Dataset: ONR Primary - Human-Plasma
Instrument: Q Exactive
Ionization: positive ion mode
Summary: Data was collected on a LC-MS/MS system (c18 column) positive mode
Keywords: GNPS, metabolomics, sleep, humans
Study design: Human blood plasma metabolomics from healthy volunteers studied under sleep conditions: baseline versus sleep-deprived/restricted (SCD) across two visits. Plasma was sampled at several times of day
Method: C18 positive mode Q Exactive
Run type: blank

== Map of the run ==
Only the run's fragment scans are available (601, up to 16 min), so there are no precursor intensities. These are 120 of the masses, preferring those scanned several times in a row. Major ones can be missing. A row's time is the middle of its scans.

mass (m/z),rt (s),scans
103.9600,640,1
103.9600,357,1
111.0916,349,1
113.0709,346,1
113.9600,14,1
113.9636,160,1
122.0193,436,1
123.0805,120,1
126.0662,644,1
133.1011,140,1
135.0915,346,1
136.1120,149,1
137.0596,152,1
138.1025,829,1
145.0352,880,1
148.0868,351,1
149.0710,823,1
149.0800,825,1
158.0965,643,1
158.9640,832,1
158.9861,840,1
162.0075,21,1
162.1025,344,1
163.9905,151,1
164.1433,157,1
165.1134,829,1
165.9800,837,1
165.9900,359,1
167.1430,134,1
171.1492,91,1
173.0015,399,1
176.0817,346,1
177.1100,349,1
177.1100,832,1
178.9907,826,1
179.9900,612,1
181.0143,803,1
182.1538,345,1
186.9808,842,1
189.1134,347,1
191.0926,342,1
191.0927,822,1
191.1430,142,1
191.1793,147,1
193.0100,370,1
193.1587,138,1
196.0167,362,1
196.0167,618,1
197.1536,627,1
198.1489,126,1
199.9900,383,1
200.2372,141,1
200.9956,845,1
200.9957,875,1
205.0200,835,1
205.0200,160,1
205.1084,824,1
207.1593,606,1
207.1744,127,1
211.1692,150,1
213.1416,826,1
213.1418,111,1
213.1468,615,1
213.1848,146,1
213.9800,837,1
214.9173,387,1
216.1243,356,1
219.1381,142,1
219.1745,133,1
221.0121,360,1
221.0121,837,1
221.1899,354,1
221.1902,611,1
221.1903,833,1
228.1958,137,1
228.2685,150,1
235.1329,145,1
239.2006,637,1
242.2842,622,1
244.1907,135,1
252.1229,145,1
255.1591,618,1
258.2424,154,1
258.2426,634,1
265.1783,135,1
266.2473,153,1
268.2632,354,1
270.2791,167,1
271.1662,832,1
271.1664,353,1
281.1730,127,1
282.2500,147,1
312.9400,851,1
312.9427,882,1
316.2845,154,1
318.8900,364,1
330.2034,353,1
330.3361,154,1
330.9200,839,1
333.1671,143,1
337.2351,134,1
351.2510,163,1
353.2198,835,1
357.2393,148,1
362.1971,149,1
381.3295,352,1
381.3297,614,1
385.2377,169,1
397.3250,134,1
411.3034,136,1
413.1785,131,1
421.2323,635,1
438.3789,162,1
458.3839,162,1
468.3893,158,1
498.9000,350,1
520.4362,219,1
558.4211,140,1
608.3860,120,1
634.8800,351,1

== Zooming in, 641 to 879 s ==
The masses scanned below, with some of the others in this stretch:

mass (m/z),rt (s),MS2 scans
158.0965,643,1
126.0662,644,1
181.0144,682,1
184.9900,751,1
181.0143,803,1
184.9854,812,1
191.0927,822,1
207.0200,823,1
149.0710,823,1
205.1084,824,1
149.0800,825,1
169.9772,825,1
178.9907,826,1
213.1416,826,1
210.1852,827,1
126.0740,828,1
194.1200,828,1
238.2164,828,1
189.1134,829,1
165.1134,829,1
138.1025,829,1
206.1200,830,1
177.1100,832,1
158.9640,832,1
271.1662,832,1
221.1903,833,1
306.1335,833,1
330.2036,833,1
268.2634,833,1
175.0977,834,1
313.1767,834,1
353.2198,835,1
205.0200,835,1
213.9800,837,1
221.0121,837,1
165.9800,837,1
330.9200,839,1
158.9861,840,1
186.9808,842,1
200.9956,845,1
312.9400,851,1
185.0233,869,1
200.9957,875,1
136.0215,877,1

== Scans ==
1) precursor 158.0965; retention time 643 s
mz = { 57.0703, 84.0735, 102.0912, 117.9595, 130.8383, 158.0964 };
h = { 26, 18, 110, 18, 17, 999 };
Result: Reads as inorganic or metal-containing ion. This scan alone may not settle the call.

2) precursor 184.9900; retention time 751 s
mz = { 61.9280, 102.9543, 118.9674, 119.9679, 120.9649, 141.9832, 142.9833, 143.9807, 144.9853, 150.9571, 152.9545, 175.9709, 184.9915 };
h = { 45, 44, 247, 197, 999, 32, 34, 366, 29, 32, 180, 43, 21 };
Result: Reads as inorganic or metal-containing ion.

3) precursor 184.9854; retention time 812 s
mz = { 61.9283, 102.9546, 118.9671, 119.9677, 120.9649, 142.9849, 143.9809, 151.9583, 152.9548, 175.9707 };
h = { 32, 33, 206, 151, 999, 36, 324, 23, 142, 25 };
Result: Reads as inorganic or metal-containing ion.

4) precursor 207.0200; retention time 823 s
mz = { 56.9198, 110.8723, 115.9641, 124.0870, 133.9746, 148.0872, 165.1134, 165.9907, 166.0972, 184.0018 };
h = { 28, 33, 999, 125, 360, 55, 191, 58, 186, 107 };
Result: No confident match or formula.

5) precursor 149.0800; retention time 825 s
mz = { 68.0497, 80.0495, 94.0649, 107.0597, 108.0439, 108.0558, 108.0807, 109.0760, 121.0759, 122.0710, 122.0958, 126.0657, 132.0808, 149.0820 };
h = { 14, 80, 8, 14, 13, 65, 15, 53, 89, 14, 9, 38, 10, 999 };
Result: No annotation.

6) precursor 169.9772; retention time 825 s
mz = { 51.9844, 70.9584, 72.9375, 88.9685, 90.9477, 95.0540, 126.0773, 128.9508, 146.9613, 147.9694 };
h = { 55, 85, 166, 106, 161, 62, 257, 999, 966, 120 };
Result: Reads as inorganic or metal-containing ion.

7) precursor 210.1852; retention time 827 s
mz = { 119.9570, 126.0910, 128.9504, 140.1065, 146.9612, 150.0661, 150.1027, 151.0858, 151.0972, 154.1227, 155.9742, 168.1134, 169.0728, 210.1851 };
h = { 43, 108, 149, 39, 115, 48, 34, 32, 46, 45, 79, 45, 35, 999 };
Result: Ion formula probably C13H24NO+.

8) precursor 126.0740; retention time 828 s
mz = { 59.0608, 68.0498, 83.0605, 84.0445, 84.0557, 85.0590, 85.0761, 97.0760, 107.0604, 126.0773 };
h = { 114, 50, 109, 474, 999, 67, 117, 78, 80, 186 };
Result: Ion formula probably C6H9N2O+. What was isolated is the M+1 isotope of that ion.

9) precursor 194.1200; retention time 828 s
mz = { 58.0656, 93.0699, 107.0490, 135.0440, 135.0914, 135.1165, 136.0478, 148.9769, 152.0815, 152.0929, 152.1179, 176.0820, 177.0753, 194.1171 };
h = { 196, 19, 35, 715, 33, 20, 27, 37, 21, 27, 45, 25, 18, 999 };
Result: No annotation.

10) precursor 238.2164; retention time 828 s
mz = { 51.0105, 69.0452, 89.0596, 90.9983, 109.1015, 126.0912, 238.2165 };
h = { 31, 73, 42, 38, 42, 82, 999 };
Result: Ion formula probably C15H28NO+.
Fragment ions: 51.0105 C3HN+•; 109.1015 C8H13+ (C7H15NO lost); 126.0912 C7H12NO+ (C8H16 lost); 238.2165 C15H28NO+ (precursor)

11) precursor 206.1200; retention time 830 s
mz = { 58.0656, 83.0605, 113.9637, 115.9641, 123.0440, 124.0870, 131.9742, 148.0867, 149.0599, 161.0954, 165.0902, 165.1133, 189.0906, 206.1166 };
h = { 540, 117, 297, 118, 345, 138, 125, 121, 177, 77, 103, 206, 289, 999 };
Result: Unknown.

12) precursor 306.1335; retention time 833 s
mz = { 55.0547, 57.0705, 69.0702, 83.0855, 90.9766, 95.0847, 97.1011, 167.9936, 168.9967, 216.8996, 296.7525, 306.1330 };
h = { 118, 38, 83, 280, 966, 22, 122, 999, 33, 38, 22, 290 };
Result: Ion formula probably C17H24NS2+.
Fragment ions: 55.0547 C4H7+; 69.0702 C5H9+; 83.0855 C6H11+; 97.1011 C7H13+; 167.9936 C7H6NS2+ (C10H18 lost); 306.1330 C17H24NS2+ (precursor)

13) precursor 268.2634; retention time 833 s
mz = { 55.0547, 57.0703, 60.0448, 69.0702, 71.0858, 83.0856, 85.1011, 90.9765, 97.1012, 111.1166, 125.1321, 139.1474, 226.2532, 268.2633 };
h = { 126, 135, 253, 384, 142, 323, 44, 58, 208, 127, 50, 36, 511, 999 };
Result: Ion formula probably C17H34NO+.
Fragment ions: 55.0547 C4H7+; 57.0703 C4H9+; 60.0448 C2H6NO+; 69.0702 C5H9+ (C12H25NO lost); 71.0858 C5H11+ (C12H23NO lost); 83.0856 C6H11+ (C11H23NO lost); 85.1011 C6H13+ (C11H21NO lost); 97.1012 C7H13+ (C10H21NO lost); 111.1166 C8H15+ (C9H19NO lost); 125.1321 C9H17+ (C8H17NO lost); 139.1474 C10H19+ (C7H15NO lost); 226.2532 C15H32N+ (C2H2O lost); 268.2633 C17H34NO+ (precursor)

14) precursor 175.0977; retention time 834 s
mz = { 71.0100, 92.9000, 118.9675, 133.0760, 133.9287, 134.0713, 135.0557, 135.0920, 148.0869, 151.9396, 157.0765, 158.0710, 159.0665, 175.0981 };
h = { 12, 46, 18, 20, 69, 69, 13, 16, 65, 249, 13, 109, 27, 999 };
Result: Ion formula probably C9H11N4+. This scan alone may not settle the call.

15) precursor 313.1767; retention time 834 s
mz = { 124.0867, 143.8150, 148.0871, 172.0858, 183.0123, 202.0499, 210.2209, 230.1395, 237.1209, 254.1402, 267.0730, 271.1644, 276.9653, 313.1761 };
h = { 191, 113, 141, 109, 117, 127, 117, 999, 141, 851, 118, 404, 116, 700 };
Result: Unassigned.

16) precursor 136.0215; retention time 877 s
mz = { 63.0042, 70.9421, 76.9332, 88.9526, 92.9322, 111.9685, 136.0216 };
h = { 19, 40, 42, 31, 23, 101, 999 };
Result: Reads as inorganic or metal-containing ion. This scan alone may not settle the call.

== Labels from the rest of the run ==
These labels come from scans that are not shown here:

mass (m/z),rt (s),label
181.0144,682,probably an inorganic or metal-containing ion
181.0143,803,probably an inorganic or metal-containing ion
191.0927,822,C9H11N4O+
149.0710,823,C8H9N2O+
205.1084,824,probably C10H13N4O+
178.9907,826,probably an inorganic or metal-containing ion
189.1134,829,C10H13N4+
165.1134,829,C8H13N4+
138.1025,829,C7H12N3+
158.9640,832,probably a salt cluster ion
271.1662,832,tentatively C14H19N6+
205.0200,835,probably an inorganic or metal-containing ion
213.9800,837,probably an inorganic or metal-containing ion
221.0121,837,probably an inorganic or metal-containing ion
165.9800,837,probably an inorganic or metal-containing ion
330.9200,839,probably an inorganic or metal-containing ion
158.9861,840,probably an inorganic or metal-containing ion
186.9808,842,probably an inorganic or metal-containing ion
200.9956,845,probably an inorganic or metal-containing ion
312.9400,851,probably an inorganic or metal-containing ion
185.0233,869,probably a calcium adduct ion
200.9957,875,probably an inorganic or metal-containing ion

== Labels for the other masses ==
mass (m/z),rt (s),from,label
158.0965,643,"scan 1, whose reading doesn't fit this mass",unknown
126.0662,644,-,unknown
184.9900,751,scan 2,probably an inorganic or metal-containing ion
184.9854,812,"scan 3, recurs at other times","probably an inorganic or metal-containing ion (perhaps background, or a peak's tail)"
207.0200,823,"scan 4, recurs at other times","unknown (perhaps background, or a peak's tail)"
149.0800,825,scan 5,unknown
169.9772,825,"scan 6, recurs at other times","probably an inorganic or metal-containing ion (perhaps background, or a peak's tail)"
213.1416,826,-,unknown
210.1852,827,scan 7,tentatively C13H24NO+
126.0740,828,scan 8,perhaps an isotope peak of C6H9N2O+
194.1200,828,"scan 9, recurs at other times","unknown (perhaps background, or a peak's tail)"
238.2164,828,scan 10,tentatively C15H28NO+
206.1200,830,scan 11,unknown
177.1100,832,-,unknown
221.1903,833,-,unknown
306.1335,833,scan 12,tentatively C17H24NS2+
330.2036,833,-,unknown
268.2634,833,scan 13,tentatively C17H34NO+
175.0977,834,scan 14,tentatively C9H11N4+
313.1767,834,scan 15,unknown
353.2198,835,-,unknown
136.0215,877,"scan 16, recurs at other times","probably an inorganic or metal-containing ion (perhaps background, or a peak's tail)"